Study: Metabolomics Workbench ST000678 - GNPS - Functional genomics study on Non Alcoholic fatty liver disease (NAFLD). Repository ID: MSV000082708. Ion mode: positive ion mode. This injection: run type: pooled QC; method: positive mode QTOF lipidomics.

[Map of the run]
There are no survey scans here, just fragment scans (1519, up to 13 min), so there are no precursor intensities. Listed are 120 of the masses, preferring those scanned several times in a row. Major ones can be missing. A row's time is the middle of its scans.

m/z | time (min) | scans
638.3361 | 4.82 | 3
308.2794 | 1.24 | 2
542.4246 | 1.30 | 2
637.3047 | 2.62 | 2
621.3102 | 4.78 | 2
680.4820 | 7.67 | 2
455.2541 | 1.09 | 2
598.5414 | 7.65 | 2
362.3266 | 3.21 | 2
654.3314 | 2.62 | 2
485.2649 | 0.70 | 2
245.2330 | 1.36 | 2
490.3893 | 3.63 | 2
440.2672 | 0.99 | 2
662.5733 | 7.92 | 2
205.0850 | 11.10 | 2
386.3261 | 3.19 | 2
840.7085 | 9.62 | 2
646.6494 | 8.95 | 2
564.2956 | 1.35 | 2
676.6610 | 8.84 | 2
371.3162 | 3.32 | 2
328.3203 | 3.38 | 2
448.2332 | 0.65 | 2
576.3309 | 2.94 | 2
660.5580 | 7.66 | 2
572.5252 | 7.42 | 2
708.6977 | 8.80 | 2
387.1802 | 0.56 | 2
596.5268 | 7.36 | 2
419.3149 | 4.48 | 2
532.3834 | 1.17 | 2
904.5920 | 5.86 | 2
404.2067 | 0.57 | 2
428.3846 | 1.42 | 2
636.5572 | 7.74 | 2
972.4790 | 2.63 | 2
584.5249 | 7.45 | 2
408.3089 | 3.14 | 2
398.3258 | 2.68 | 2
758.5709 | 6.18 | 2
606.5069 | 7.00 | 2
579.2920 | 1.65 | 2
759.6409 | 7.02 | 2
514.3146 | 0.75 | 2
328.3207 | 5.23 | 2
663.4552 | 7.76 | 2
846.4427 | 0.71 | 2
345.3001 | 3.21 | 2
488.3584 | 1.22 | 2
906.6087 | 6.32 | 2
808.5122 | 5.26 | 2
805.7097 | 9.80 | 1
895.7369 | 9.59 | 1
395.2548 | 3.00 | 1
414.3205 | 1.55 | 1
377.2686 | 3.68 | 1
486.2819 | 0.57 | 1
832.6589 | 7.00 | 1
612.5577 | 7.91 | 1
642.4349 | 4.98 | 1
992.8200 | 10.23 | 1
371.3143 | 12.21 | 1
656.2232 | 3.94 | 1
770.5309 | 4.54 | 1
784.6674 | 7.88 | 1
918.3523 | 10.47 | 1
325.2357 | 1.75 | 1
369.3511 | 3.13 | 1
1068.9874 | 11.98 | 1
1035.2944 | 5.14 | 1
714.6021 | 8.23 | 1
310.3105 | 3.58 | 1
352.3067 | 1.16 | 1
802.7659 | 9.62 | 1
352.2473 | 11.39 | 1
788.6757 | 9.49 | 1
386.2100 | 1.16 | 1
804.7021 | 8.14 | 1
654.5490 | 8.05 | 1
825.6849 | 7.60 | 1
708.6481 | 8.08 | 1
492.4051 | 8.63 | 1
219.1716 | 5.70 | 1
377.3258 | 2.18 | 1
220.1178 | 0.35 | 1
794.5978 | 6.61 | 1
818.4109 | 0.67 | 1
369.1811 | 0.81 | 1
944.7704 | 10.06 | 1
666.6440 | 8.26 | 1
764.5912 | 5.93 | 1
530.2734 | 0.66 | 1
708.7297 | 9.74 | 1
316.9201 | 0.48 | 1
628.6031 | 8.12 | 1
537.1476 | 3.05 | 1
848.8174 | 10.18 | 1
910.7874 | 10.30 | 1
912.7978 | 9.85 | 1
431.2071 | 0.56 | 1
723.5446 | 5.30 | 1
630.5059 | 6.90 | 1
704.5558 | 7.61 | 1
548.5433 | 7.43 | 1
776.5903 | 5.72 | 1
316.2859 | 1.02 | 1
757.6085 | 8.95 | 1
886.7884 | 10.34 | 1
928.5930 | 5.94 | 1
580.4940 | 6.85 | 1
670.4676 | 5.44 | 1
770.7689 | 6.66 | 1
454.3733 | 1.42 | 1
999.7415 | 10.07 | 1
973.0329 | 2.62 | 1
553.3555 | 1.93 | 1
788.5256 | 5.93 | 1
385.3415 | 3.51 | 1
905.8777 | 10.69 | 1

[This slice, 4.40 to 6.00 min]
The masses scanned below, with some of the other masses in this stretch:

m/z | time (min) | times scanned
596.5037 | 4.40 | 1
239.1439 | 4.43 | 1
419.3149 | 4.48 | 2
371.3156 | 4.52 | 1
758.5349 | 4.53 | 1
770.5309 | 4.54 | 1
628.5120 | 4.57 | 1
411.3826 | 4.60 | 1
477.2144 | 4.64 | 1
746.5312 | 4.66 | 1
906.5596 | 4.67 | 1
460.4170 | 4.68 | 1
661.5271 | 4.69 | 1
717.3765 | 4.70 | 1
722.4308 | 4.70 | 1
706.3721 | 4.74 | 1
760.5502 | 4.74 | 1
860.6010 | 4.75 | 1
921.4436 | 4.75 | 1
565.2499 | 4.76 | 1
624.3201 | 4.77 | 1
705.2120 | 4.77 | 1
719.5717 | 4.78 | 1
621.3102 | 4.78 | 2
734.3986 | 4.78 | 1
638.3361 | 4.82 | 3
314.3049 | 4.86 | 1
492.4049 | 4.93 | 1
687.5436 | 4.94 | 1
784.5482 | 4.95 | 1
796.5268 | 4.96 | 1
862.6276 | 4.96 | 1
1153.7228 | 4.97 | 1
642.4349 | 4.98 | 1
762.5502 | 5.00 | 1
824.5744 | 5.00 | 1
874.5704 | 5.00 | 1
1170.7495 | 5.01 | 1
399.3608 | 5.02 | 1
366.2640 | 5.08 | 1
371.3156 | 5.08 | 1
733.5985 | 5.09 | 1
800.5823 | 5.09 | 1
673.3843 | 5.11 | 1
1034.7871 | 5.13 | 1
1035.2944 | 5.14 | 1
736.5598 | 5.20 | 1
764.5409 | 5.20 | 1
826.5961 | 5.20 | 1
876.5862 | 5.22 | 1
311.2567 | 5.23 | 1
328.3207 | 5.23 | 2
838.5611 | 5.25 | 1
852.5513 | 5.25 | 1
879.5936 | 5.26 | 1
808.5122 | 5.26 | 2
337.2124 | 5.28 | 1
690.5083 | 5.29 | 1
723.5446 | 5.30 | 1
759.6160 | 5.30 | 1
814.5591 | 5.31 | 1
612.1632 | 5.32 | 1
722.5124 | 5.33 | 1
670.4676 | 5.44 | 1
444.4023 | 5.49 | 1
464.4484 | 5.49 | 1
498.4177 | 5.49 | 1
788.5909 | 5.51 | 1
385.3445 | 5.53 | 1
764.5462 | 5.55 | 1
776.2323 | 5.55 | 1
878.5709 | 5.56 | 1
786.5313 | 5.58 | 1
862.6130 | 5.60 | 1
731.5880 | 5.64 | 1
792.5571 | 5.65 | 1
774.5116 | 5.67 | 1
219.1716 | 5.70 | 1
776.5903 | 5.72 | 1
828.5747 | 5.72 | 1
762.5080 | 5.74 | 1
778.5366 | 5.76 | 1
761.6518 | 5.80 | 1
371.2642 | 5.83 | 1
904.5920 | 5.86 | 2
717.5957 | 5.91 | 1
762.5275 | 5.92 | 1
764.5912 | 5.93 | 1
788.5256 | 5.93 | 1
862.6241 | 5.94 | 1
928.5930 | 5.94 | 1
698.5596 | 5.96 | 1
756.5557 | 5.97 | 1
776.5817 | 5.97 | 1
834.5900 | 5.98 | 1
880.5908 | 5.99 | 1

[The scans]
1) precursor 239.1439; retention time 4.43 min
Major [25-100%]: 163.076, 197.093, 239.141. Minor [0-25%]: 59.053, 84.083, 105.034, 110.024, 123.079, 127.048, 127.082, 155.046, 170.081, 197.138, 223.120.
Unassigned.

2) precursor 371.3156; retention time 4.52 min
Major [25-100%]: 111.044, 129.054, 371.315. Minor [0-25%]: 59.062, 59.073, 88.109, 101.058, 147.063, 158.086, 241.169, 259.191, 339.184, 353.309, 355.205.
Ion C22H43O4+, likely [M+H]+ of C22H42O4; structure open.

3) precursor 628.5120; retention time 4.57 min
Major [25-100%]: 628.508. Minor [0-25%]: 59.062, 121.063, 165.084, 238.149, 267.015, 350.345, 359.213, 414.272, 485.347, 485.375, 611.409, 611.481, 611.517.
No annotation.

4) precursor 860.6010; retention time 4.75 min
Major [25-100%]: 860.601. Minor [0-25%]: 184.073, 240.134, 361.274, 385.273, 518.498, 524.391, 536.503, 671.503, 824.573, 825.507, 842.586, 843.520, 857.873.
Tentative composition C46H87NO11P+. Confidence 0.80.
Assigned peaks: 860.601 C46H87NO11P+ precursor; 842.586 C46H85NO10P+ (loss of H2O); 536.503 C34H66NO3+; 361.274 C23H37O3+; 240.134 C9H23NO4P+; 184.073 C5H15NO4P+
Ranked candidates for C46H87NO11P [M+H]+: 9% CCCCCCCCCCCCCCCCCC(=O)OCC(COP(=O)(O)OCC[N+](C)(C)C)OC(=O)CCCCCCC1C(O)CC(=O)C1C=CC(O)CCCCC; 4% CCCCCCCCCCCCCCCCCC(=O)OC(COC(=O)CCCCCCC1C(O)CC(=O)C1C=CC(O)CCCCC)COP(=O)(O)OCC[N+](C)(C)C; 87% none of these

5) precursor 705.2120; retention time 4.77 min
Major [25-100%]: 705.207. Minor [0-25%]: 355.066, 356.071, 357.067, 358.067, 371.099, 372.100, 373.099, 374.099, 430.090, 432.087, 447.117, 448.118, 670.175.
Neutral losses: H2O + NH3 to 670.175.

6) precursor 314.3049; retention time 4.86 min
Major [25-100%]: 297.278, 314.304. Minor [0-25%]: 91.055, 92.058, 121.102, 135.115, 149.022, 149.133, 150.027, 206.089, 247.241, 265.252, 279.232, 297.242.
Ion formula C19H40NO2+; adduct and structure open. Confidence 1.00.
Assigned peaks: 314.304 C19H40NO2+ precursor; 297.278 C19H37O2+ (loss of NH3); 265.252 C18H33O+; 247.241 C18H31+; 149.133 C11H17+; 121.102 C9H13+; 91.055 C7H7+

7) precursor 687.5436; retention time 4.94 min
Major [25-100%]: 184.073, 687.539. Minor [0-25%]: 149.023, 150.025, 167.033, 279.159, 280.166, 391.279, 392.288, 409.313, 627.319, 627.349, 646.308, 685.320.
Level 3: SM 33:2;O2 | C38H75N2O6P | [M+H]+.
Assigned peaks: 687.539 C38H76N2O6P+ precursor; 280.166 C12H27NO4P+; 184.073 C5H15NO4P+; 149.023 C8H5O3+

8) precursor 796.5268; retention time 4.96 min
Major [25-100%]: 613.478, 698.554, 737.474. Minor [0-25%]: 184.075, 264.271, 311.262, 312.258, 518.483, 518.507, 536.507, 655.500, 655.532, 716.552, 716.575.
Tentative composition C40H78NO12S+. Confidence 0.71.
Assigned peaks: 698.554 C40H76NO8+ (loss of H2O4S); 655.532 C39H75O5S+; 613.478 C39H65O5+; 536.507 C34H66NO3+; 184.075 C12H10NO+

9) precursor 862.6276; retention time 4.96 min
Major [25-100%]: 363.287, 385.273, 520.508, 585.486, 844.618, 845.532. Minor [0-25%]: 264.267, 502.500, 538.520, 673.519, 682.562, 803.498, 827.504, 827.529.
[M+H]+ of Hex2Cer 34:1;O2, C46H87NO13. Confidence 0.91.
Assigned peaks: 844.618 C46H86NO12+ (loss of H2O); 682.562 C40H76NO7+; 673.519 C38H73O9+; 538.520 C34H68NO3+; 520.508 C34H66NO2+; 502.500 C34H64NO+; 385.273 C25H37O3+; 363.287 C23H39O3+; 264.267 C18H34N+

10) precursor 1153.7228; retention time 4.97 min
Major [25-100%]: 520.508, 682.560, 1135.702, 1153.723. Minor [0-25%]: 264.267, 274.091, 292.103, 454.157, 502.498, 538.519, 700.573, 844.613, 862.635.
[M+H]+ of C57H104N2O21; a weak lead is GM3 d18:1/16:0, CCCCCCCCCCCCCC=CC(O)C(COC1OC(CO)C(OC2OC(CO)C(O)C(OC3(C(=O)O)CC(O)C(NC(C)=O)C(C(O)C(O)CO)O3)C2O)C(O)C1O)NC(=O)CCCCCCCCCCCCCCC or something close to it. Confidence 0.52. Likely class: Sphingolipids.
Assigned peaks: 1153.723 C57H105N2O21+ precursor; 1135.702 C57H103N2O20+ (loss of H2O); 862.635 C50H88NO10+; 844.613 C46H86NO12+; 700.573 C40H78NO8+; 682.560 C40H76NO7+; 502.498 C34H64NO+; 292.103 C11H18NO8+; 274.091 C11H16NO7+; 264.267 C18H34N+

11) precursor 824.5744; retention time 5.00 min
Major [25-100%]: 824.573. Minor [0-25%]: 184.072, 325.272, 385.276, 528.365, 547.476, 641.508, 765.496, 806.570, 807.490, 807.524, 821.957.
A weak lead: PC 38:5;O, C46H82NO9P, [M+H]+. Confidence 0.58.
Assigned peaks: 824.573 C46H83NO9P+ precursor; 806.570 C46H81NO8P+ (loss of H2O); 325.272 C20H37O3+

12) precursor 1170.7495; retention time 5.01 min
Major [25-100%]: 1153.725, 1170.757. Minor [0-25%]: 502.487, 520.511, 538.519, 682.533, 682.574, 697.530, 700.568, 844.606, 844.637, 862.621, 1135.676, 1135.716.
Appears at about the same time as scan 10, and the two masses fit one molecule, C57H104N2O21, as [M+H]+ there and [M+NH4]+ here. The ion is then C57H108N3O21+.
Assigned peaks: 1170.757 C57H108N3O21+ precursor; 1153.725 C57H105N2O21+ (loss of NH3); 1135.716 C57H103N2O20+ (loss of H2O + NH3); 700.568 C40H78NO8+; 682.574 C39H76N3O6+

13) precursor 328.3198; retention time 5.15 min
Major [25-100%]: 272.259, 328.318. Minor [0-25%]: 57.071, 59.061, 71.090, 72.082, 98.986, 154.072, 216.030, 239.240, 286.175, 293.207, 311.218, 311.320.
Tentative composition C20H42NO2+. This scan alone may not settle the call. Confidence 0.89.
Assigned peaks: 328.318 C20H42NO2+ precursor; 272.259 C16H34NO2+ (loss of C4H8); 57.071 C4H9+

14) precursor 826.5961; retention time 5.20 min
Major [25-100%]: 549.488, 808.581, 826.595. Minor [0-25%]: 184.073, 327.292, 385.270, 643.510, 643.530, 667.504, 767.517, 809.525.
A weak lead: PC 38:4;O, C46H84NO9P, [M+H]+. This scan alone may not settle the call. Confidence 0.66.
Assigned peaks: 826.595 C46H85NO9P+ precursor; 808.581 C46H83NO8P+ (loss of H2O); 767.517 C43H76O9P+ (loss of C3H9N); 643.530 C41H71O5+; 549.488 C35H65O4+; 184.073 C5H15NO4P+

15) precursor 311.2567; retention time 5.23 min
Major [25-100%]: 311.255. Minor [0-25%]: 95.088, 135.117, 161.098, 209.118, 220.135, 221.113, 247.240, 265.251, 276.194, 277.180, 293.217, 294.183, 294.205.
Neutral losses: CH2O2 to 265.251, CH2O2 + H2O to 247.240. Small ions: 135.117 C10H15+.

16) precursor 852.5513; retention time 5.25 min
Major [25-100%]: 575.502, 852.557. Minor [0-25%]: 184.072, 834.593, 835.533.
Ion C43H83NO13P+, likely [M+NH4]+ of C43H79O13P; structure open. Confidence 0.97.
Assigned peaks: 852.557 C43H83NO13P+ precursor; 835.533 C43H80O13P+ (loss of NH3); 575.502 C37H67O4+; 184.072 C5H15NO4P+

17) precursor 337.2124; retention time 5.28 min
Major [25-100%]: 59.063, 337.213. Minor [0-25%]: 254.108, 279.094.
Tentative composition C18H29N2O4+. Much of the strong signal is not assigned to this ion.

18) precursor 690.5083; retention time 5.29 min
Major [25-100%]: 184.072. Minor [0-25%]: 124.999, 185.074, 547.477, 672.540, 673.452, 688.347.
Lipid: PC 29:1 (C37H72NO8P, [M+H]+).
Assigned peaks: 184.072 C5H15NO4P+

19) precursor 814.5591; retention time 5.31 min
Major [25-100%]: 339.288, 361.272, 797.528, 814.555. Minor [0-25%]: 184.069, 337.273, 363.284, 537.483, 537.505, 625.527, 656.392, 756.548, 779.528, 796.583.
Ion C44H81NO10P+, likely [M+NH4]+ of C44H77O10P; structure open. Confidence 0.95. Likely class: Glycerophospholipids.
Assigned peaks: 814.555 C44H81NO10P+ precursor; 797.528 C44H78O10P+ (loss of NH3); 779.528 C44H76O9P+ (loss of H2O + NH3); 756.548 C42H79NO8P+ (loss of C2H2O2); 537.505 C38H65O+; 361.272 C23H37O3+; 339.288 C21H39O3+; 337.273 C21H37O3+

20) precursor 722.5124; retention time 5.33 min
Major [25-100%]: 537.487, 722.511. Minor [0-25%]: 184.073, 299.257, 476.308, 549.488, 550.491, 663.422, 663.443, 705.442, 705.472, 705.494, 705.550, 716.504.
Tentative formulas, best first: C41H73NO7P+ 0.30.

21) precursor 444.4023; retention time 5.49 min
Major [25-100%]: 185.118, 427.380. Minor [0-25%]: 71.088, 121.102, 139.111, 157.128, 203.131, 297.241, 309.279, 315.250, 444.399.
Tentative composition C26H54NO4+. This ion alone may not settle the call. Confidence 0.88.
Assigned peaks: 427.380 C26H51O4+ (loss of NH3); 185.118 C10H17O3+; 139.111 C9H15O+; 121.102 C9H13+

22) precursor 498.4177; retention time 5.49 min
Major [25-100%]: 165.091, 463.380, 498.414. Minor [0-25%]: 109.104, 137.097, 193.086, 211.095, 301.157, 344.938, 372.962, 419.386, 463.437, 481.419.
Ion C29H56NO5+, likely [M+NH4]+ of C29H52O5; structure open. Confidence 0.98.
Assigned peaks: 498.414 C29H56NO5+ precursor; 463.380 C29H51O4+ (loss of H2O + NH3); 193.086 C11H13O3+; 165.091 C10H13O2+; 137.097 C9H13O+

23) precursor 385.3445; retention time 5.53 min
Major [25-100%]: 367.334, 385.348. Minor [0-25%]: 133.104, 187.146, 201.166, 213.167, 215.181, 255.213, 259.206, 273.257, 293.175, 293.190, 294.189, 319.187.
Tentative composition C27H45O+.

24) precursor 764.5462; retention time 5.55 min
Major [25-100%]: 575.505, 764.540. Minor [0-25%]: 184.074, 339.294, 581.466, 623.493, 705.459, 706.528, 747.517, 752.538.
Fragments are those of a phosphatidylglycerol (or its isomer BMP). Mass fits PG 34:2, C40H75O10P, as [M+NH4]+. Only the total of carbons and double bonds is known.
Assigned peaks: 764.540 C40H79NO10P+ precursor; 747.517 C40H76O10P+ (loss of NH3); 575.505 C37H67O4+

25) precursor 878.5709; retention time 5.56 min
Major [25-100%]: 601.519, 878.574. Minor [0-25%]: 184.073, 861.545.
Fragments are those of a phosphatidylinositol. Mass fits PI 36:3, C45H81O13P, as [M+NH4]+.
Assigned peaks: 878.574 C45H85NO13P+ precursor; 861.545 C45H82O13P+ (loss of NH3); 601.519 C39H69O4+

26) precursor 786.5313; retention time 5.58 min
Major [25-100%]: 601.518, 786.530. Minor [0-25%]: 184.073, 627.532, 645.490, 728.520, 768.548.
Fragments are those of a phosphatidylserine. Mass fits PS 36:3, C42H76NO10P, as [M+H]+.
Assigned peaks: 786.530 C42H77NO10P+ precursor; 728.520 C40H75NO8P+ (loss of C2H2O2); 601.518 C39H69O4+

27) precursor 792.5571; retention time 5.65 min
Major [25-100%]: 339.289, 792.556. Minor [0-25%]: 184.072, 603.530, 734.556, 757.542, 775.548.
Level 4: C45H79NO8P+.
Assigned peaks: 792.556 C45H79NO8P+ precursor; 339.289 C21H39O3+; 184.072 C5H15NO4P+

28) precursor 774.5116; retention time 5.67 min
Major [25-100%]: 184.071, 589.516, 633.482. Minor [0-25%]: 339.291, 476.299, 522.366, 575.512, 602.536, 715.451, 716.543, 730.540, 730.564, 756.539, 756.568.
[M+H]+ of PC 36:8, C44H72NO8P (rule-based lipid annotation).
Assigned peaks: 589.516 C38H69O4+; 339.291 C21H39O3+

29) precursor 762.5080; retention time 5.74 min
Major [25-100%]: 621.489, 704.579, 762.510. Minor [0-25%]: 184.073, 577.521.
Ion formula C43H73NO8P+; adduct and structure open. Confidence 0.98.
Assigned peaks: 762.510 C43H73NO8P+ precursor; 621.489 C41H65O4+; 184.073 C5H15NO4P+

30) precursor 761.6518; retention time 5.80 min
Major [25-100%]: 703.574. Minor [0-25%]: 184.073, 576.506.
Probably SM 38:0;O2, C43H89N2O6P, as [M+H]+. Confidence 0.74.
Assigned peaks: 703.574 C39H80N2O6P+ (loss of C4H10); 184.073 C5H15NO4P+

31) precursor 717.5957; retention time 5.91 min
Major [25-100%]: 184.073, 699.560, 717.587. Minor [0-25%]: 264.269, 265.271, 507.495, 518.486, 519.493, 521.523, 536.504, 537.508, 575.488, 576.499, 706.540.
[M+H]+ of SM 35:1;O2, C40H81N2O6P. Confidence 0.94.
Assigned peaks: 717.587 C40H82N2O6P+ precursor; 536.504 C34H66NO3+; 507.495 C37H63+; 264.269 C18H34N+; 184.073 C5H15NO4P+

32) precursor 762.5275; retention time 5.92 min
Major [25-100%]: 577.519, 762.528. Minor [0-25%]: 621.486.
Ion formula C40H77NO10P+; adduct and structure open. Confidence 1.00.
Assigned peaks: 762.528 C40H77NO10P+ precursor; 621.486 C34H70O7P+; 577.519 C37H69O4+

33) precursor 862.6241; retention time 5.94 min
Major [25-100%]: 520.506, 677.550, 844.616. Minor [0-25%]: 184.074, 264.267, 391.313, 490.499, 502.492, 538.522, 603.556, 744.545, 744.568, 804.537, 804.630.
Ion C46H88NO13+, likely [M+H]+ of C46H87NO13; structure open. Confidence 0.97.
Assigned peaks: 844.616 C46H86NO12+ (loss of H2O); 677.550 C38H77O9+; 538.522 C34H68NO3+; 520.506 C34H66NO2+; 490.499 C33H64NO+; 264.267 C18H34N+

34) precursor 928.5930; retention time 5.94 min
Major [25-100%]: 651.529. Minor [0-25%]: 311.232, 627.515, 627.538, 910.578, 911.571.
Fragments are those of a phosphatidylinositol. Mass fits PI 40:6, C49H83O13P, as [M+NH4]+. Sum composition; the individual chains are not resolved.
Assigned peaks: 911.571 C49H84O13P+ (loss of NH3); 910.578 C49H85NO12P+ (loss of H2O); 627.538 C41H71O4+

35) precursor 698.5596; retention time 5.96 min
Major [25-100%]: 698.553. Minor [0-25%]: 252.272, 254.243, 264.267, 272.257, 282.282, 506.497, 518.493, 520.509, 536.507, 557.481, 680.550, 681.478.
Lipid: HexCer 18:1;O2/16:1 (C40H75NO8, [M+H]+). Double-bond positions are not determined.
Assigned peaks: 698.553 C40H76NO8+ precursor; 557.481 C33H65O6+; 536.507 C34H66NO3+; 520.509 C34H66NO2+; 518.493 C34H64NO2+; 272.257 C16H34NO2+; 264.267 C18H34N+

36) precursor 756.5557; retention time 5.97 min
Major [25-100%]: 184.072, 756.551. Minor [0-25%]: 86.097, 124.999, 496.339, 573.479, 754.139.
Fragments are those of a phosphatidylcholine. Mass fits PC 34:3, C42H78NO8P, as [M+H]+.
Assigned peaks: 756.551 C42H79NO8P+ precursor; 184.072 C5H15NO4P+; 124.999 C2H6O4P+

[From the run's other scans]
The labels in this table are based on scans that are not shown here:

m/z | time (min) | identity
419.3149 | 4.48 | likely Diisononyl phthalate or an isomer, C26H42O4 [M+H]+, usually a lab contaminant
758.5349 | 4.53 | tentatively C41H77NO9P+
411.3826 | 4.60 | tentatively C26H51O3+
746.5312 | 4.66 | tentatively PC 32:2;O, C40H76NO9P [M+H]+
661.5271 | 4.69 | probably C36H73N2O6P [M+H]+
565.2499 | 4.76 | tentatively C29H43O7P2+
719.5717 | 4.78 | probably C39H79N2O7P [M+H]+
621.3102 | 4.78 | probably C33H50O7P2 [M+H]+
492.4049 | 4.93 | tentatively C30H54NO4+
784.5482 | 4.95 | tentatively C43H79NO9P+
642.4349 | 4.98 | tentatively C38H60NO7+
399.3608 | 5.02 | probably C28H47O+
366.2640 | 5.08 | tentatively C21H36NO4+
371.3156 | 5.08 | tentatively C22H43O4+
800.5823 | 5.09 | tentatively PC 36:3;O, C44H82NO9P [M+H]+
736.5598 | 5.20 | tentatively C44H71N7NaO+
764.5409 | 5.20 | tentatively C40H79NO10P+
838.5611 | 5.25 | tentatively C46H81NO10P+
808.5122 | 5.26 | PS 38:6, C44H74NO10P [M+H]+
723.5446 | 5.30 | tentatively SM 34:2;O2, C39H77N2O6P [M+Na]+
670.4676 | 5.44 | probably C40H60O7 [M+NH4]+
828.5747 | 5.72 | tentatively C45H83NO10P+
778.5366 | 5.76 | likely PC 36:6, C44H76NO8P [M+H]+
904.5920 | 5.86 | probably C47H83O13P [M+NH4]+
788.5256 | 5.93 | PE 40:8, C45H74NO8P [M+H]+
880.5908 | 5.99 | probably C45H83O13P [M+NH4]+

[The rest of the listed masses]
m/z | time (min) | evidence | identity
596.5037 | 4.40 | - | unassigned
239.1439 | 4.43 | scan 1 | unassigned
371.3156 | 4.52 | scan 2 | probably C22H42O4 [M+H]+
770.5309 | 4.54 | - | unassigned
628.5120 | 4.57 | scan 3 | unassigned
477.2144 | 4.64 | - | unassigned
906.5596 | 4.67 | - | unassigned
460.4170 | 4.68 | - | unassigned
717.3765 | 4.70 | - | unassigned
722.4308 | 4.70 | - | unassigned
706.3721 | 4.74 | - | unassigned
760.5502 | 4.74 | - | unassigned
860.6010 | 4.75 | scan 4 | tentatively C46H87NO11P+
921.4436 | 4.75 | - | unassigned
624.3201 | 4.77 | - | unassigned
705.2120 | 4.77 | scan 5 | unassigned
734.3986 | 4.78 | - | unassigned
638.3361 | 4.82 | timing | probably [M+NH4]+ of the molecule that gives 621.3102 (C33H50O7P2)
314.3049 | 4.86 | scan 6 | C19H40NO2+
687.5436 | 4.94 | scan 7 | SM 33:2;O2, C38H75N2O6P [M+H]+
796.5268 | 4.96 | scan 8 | tentatively C40H78NO12S+
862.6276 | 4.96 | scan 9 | Hex2Cer 34:1;O2, C46H87NO13 [M+H]+
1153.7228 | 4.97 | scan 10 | tentatively GM3 d18:1/16:0 or an isomer, C57H104N2O21 [M+H]+
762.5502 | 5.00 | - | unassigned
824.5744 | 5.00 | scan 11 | tentatively PC 38:5;O, C46H82NO9P [M+H]+
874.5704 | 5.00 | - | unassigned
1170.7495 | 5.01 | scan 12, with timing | probably [M+NH4]+ of the molecule that gives 1153.7228 (tentatively GM3 d18:1/16:0 or an isomer)
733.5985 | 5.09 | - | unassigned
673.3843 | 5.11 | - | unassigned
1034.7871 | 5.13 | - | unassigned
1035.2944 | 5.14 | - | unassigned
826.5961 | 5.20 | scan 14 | tentatively PC 38:4;O, C46H84NO9P [M+H]+
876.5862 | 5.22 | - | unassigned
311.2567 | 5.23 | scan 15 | unassigned
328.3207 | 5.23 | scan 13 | tentatively C20H42NO2+
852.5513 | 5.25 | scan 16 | probably C43H79O13P [M+NH4]+
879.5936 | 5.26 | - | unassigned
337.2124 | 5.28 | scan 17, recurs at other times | tentatively C18H29N2O4+ (the spectrum may be mixed) (perhaps background, or a peak's tail)
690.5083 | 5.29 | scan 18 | PC 29:1, C37H72NO8P [M+H]+
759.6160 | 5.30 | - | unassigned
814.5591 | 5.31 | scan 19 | probably C44H77O10P [M+NH4]+
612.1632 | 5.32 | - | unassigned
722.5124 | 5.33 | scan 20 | unassigned
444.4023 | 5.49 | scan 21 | tentatively C26H54NO4+
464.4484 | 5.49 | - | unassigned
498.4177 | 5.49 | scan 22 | probably C29H52O5 [M+NH4]+
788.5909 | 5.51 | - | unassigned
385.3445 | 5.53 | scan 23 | tentatively C27H45O+
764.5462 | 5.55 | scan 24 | PG 34:2 or its isomer BMP, C40H75O10P [M+NH4]+
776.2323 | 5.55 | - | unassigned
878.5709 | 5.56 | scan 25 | PI 36:3, C45H81O13P [M+NH4]+
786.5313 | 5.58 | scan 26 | PS 36:3, C42H76NO10P [M+H]+
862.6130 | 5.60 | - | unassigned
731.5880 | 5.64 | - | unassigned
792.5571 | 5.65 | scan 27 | C45H79NO8P+
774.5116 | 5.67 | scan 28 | PC 36:8, C44H72NO8P [M+H]+
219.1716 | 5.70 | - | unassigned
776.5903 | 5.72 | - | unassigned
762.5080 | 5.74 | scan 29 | C43H73NO8P+
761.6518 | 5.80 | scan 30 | likely SM 38:0;O2, C43H89N2O6P [M+H]+
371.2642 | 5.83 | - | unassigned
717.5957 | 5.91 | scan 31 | SM 35:1;O2, C40H81N2O6P [M+H]+
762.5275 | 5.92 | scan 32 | C40H77NO10P+
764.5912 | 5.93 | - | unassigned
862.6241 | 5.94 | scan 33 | probably C46H87NO13 [M+H]+
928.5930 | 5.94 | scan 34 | PI 40:6, C49H83O13P [M+NH4]+
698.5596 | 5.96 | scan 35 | HexCer 18:1;O2/16:1, C40H75NO8 [M+H]+
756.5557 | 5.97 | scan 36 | PC 34:3, C42H78NO8P [M+H]+
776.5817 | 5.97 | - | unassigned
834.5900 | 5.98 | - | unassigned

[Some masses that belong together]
- At 4.78 min, 2 masses probably come from one molecule, C33H50O7P2: 621.3102 [M+H]+ and 638.3361 [M+NH4]+.
- At 4.97 min, 2 masses probably come from one molecule, tentatively GM3 d18:1/16:0 or an isomer (C57H104N2O21): 1153.7228 [M+H]+ and 1170.7495 [M+NH4]+.